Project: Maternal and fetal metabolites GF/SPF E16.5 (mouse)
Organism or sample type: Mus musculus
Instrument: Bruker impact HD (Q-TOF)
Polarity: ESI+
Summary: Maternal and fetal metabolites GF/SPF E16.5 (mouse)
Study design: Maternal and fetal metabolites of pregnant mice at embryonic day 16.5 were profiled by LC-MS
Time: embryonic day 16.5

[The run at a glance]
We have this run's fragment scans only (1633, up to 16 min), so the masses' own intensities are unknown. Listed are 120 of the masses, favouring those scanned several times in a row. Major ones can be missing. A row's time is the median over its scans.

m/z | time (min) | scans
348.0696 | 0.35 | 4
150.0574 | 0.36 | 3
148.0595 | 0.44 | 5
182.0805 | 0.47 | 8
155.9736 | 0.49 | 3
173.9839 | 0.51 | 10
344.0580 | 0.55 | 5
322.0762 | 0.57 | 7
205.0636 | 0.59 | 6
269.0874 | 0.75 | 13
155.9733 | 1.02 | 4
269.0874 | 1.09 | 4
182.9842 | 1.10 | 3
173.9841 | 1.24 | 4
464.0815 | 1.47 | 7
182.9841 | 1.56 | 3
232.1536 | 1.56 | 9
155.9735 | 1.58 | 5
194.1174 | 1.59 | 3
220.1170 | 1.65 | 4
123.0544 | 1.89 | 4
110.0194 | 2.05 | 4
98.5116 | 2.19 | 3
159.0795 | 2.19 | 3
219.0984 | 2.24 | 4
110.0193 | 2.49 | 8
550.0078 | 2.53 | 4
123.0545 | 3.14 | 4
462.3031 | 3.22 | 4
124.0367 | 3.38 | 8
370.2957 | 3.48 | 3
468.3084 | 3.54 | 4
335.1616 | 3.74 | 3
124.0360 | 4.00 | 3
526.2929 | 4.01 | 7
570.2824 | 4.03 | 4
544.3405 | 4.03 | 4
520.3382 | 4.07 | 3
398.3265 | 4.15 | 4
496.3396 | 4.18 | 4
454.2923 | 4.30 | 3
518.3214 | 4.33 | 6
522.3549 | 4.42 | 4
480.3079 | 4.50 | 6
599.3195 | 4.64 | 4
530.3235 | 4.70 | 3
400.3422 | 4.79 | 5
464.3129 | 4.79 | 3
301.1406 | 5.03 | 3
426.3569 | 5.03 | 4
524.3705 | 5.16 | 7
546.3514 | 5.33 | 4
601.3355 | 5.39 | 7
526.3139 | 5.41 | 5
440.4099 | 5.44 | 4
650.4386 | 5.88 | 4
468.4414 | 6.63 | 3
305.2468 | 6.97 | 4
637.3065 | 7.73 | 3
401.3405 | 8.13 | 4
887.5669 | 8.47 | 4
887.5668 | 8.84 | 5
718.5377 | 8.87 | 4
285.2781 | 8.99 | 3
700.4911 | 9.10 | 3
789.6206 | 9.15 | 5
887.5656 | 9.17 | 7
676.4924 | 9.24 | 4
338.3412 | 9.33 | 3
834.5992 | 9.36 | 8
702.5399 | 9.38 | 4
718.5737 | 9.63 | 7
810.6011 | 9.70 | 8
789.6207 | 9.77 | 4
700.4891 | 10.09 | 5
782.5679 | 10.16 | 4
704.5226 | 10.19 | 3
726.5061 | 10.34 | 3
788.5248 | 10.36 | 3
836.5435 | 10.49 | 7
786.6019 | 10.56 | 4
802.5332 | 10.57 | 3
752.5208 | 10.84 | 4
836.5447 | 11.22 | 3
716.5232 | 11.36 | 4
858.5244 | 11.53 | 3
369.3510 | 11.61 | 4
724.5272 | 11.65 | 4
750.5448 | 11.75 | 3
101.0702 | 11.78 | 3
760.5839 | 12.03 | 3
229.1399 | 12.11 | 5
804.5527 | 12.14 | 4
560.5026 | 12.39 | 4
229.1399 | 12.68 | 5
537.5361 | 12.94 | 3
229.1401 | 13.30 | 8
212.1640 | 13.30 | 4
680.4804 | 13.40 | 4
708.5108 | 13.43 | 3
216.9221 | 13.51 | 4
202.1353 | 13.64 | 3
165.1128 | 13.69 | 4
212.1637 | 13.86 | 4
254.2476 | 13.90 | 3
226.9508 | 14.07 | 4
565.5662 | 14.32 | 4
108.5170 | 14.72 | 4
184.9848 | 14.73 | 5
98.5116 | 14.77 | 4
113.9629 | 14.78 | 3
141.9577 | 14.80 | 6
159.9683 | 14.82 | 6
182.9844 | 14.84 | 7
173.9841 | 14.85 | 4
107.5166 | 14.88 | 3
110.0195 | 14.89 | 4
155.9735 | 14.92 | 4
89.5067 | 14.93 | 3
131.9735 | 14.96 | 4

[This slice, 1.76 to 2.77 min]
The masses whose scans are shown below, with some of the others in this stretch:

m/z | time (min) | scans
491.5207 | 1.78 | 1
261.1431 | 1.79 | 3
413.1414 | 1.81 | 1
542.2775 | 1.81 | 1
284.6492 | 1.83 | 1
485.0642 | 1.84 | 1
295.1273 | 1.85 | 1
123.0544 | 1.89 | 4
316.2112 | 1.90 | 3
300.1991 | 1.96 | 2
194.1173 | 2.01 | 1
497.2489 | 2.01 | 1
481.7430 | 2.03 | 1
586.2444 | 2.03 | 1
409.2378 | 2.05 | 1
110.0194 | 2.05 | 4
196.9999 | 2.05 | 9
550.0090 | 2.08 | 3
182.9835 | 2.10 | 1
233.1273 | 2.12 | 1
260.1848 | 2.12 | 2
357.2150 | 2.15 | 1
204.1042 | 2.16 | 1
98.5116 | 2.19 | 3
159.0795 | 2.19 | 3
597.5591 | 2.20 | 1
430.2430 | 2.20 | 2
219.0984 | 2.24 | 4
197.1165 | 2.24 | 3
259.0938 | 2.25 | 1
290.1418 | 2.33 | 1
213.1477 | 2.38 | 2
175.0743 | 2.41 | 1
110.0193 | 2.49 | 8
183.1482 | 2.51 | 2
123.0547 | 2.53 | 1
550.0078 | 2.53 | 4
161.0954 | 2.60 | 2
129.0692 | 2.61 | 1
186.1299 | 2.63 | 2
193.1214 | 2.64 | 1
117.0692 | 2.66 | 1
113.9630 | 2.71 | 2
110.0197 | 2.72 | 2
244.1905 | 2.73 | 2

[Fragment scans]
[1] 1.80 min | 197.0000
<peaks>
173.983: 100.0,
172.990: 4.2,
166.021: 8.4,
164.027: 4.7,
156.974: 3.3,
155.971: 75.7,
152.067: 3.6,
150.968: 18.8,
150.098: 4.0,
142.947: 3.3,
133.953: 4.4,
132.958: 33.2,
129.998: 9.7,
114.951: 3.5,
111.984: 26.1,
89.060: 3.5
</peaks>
Likely inorganic or metal-containing ion. Confidence 0.80.

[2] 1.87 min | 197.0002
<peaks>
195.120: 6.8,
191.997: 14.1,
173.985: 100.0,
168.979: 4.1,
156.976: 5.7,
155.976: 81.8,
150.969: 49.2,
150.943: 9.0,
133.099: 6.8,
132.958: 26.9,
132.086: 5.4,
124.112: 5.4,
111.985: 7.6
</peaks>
Likely inorganic or metal-containing ion. Confidence 0.80.

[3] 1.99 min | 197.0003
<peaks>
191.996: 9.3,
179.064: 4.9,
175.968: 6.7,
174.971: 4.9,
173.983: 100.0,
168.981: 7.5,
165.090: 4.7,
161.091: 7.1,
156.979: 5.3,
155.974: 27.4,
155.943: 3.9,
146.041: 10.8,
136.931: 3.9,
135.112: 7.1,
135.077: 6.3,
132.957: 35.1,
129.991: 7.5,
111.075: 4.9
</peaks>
Likely inorganic or metal-containing ion. Confidence 0.65.

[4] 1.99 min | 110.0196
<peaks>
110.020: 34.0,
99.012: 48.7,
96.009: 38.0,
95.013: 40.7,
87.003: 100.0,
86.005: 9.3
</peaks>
Likely inorganic or metal-containing ion. A better scan would help confirm this. Confidence 0.80.

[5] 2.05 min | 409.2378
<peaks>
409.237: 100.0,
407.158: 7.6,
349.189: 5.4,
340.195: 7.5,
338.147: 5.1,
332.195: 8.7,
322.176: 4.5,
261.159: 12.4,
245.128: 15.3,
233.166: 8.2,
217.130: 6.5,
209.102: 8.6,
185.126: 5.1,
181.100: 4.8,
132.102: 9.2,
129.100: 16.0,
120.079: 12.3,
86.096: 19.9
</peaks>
By mass alone: 132.102 C6H14NO2+, 86.096 C5H12N+.

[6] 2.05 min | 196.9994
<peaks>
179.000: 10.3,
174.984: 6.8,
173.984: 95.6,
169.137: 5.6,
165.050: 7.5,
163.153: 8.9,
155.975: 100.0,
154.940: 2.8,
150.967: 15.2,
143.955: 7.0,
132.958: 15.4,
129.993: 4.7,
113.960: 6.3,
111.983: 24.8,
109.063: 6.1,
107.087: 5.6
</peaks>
Likely inorganic or metal-containing ion. Confidence 0.80.

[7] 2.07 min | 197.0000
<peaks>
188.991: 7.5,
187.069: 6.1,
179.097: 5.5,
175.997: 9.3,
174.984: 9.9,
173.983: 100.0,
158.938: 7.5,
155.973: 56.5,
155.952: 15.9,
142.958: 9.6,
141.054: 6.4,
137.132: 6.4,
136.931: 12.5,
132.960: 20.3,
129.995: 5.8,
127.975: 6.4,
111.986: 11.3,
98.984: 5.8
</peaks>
Likely inorganic or metal-containing ion. Confidence 0.80.

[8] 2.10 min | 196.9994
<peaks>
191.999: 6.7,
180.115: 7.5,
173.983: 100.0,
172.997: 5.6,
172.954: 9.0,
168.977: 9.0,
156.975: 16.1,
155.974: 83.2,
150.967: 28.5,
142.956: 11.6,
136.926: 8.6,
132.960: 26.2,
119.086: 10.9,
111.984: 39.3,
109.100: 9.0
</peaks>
Likely inorganic or metal-containing ion. Confidence 0.80.

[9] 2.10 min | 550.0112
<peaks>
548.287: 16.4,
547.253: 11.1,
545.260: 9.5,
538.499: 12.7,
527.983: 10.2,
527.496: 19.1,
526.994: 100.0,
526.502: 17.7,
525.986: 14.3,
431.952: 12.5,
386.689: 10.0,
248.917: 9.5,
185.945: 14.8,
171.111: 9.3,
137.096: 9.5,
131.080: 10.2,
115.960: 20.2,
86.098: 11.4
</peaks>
By mass alone: 137.096 C9H13O+.

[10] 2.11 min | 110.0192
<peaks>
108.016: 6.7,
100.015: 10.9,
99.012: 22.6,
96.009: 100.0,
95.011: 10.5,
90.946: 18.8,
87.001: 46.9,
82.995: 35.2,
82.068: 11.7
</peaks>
Likely inorganic or metal-containing ion. Confidence 0.81.

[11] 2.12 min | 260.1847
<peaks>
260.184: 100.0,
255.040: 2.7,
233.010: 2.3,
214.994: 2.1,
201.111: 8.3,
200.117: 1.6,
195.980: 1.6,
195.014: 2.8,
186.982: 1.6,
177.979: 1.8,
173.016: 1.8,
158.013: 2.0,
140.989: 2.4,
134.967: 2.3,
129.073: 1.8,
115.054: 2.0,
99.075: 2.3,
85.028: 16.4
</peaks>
Ion formula C13H26NO4+; adduct and structure open. Confidence 0.99.
Peak assignments: 260.184 C13H26NO4+ (precursor); 201.111 C10H17O4+ (C3H9N lost); 115.054 C9H7+; 85.028 C4H5O2+

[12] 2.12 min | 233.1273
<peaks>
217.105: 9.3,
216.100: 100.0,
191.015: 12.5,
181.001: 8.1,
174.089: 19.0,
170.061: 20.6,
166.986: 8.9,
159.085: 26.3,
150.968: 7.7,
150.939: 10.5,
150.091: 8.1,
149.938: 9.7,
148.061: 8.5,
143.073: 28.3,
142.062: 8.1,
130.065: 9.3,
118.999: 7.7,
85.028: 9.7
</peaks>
Losses from the precursor: NH3 to 216.100. By mass alone: 150.091 C9H12NO+, 130.065 C9H8N+, 85.028 C4H5O2+.

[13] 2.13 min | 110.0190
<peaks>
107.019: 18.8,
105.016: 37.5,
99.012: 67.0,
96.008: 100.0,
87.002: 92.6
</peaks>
Likely inorganic or metal-containing ion. A better scan would help confirm this. Confidence 0.80.

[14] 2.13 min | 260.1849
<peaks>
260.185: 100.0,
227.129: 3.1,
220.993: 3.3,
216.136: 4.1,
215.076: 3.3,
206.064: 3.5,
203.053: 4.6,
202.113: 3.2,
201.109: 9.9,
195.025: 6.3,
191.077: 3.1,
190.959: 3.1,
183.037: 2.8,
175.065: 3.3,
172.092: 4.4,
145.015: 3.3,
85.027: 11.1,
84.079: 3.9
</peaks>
Tentative composition C13H26NO4+.

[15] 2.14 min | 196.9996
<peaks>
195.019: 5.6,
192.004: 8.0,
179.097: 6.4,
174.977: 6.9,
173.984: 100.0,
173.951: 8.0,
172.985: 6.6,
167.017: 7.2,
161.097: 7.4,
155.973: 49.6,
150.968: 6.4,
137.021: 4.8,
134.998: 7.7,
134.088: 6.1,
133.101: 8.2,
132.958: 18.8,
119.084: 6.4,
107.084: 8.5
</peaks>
Likely inorganic or metal-containing ion. Confidence 0.80.

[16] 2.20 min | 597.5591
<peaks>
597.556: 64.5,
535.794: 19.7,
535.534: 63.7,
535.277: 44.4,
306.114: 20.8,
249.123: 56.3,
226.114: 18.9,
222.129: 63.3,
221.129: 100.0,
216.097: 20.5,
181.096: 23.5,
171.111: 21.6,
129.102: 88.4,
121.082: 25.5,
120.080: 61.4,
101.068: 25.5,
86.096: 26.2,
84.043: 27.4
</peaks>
By mass alone: 129.102 C6H13N2O+, 120.080 C8H10N+, 86.096 C5H12N+, 84.043 C4H6NO+.

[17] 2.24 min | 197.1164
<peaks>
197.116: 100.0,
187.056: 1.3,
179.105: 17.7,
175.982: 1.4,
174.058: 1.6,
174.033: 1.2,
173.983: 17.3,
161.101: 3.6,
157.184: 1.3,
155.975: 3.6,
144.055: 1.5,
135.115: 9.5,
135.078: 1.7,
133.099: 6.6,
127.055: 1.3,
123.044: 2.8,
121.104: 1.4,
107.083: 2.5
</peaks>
Ion formula C11H17O3+; adduct and structure open. A better scan would help confirm this.

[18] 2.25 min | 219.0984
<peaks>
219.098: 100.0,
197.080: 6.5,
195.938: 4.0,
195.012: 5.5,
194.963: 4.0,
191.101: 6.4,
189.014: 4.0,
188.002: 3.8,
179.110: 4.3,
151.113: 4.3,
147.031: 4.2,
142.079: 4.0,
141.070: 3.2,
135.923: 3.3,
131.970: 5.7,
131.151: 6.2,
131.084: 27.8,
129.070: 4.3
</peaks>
Ion formula C11H16NaO3+; adduct and structure open. This ion alone may not settle the call.

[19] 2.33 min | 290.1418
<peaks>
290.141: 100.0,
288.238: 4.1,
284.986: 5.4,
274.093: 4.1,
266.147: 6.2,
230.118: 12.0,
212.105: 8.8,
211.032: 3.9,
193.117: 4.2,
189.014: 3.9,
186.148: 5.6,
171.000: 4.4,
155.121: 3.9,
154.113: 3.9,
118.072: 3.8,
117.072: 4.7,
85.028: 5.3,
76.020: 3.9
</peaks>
By mass alone: 85.028 C4H5O2+.

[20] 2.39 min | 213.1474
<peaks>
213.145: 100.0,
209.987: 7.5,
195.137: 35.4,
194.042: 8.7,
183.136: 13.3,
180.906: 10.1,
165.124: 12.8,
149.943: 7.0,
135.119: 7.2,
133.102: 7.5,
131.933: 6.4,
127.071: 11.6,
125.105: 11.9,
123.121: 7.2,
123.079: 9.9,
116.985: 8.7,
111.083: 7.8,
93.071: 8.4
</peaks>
Losses from the precursor: H2O to 195.137, CH2O to 183.136.

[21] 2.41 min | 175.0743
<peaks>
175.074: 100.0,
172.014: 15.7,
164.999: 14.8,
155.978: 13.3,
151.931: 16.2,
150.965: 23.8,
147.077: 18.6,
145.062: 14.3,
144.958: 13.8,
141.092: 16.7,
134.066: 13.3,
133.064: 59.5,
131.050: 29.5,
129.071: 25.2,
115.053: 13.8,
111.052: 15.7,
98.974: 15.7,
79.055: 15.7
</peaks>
Tentative composition C11H11O2+. A better scan would help confirm this.

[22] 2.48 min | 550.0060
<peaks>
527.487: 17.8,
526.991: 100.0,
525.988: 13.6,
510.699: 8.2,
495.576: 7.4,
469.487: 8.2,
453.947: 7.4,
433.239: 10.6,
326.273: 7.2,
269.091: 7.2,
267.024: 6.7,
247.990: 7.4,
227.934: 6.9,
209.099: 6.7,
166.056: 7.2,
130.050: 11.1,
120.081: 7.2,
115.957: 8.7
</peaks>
By mass alone: 130.050 C5H8NO3+, 120.081 C8H10N+.

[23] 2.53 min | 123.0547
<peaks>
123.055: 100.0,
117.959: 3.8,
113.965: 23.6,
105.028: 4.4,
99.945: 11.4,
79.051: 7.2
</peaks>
Tentative composition C6H7N2O+. A better scan would help confirm this.

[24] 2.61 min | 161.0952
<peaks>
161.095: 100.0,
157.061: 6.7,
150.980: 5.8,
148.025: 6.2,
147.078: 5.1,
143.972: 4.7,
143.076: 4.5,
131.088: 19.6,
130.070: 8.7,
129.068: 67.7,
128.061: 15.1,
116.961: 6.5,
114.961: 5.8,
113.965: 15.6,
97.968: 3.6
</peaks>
Tentative composition C11H13O+. This spectrum alone may not be enough to confirm it. Confidence 0.52.
Peak assignments: 161.095 C11H13O+ (precursor); 129.068 C10H9+ (CH4O lost); 128.061 C10H8+•

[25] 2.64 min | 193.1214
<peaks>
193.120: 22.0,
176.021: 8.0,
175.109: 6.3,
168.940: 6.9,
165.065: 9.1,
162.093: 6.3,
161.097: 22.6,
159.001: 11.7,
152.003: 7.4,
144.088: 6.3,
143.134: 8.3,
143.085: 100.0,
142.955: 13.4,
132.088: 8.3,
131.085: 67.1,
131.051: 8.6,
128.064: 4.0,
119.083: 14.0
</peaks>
Tentative composition C12H17O2+. This spectrum alone may not be enough to confirm it. Confidence 0.82.
Peak assignments: 193.120 C12H17O2+ (precursor); 143.085 C11H11+; 131.085 C10H11+ (C2H6O2 lost)

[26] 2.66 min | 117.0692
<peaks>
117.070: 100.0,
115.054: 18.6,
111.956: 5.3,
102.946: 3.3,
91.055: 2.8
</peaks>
Tentative composition C9H9+.

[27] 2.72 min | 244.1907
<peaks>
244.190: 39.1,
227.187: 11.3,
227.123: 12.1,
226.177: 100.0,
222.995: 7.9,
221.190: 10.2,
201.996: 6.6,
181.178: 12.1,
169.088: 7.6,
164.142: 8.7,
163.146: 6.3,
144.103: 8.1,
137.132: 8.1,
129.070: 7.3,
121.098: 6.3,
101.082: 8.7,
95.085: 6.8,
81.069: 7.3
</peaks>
Ion C13H26NO3+, likely [M+H]+ of C13H25NO3; structure open.

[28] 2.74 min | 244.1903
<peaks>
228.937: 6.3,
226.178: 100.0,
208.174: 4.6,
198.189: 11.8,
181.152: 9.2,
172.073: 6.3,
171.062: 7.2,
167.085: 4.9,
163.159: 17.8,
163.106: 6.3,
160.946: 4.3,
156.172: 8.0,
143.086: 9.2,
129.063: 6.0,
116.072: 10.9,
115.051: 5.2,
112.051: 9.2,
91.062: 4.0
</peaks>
Ion formula C13H26NO3+; adduct and structure open. Confidence 0.98.
Peak assignments: 226.178 C13H24NO2+ (H2O lost)
Structure candidates for C13H25NO3 [M+H]+, most likely first: N-Undecanoylglycine, CCCCCCCCCCC(=O)NCC(=O)O, p=0.11; none of these, p=0.89

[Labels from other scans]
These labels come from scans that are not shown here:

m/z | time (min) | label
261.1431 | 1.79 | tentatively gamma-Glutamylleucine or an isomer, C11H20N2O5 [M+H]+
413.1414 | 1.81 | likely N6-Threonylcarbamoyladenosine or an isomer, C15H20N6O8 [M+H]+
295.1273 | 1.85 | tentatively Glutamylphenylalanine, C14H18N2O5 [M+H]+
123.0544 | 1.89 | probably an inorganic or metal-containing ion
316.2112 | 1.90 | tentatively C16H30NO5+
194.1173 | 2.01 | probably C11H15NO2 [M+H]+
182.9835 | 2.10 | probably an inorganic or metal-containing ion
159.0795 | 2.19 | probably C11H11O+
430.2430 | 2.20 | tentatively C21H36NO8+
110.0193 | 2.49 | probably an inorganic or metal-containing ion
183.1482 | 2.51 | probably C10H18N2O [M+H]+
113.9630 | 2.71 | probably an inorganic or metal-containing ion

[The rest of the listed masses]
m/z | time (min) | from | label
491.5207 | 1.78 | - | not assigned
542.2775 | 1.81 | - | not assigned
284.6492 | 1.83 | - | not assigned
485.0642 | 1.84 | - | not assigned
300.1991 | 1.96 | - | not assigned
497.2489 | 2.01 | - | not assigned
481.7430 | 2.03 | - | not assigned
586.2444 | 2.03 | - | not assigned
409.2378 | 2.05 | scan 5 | not assigned
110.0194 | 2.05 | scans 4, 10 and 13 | probably an inorganic or metal-containing ion
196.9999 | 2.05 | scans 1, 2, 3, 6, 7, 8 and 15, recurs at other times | probably an inorganic or metal-containing ion (perhaps background, or a peak's tail)
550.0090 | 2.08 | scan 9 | not assigned
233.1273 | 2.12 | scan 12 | not assigned
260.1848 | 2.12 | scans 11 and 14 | C13H26NO4+
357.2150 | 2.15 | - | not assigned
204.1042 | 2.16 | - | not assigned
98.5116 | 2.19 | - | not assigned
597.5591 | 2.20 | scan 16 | not assigned
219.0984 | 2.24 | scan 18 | probably C11H16NaO3+
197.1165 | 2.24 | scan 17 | probably C11H17O3+
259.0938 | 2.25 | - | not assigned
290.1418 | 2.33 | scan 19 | not assigned
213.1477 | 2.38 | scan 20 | not assigned
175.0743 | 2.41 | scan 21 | tentatively C11H11O2+
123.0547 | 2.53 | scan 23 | tentatively C6H7N2O+
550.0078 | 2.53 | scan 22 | not assigned
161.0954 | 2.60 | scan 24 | tentatively C11H13O+
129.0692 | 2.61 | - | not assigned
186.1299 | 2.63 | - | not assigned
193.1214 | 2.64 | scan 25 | tentatively C12H17O2+
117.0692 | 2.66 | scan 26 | tentatively C9H9+
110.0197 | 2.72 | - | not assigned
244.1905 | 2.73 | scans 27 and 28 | probably C13H25NO3 [M+H]+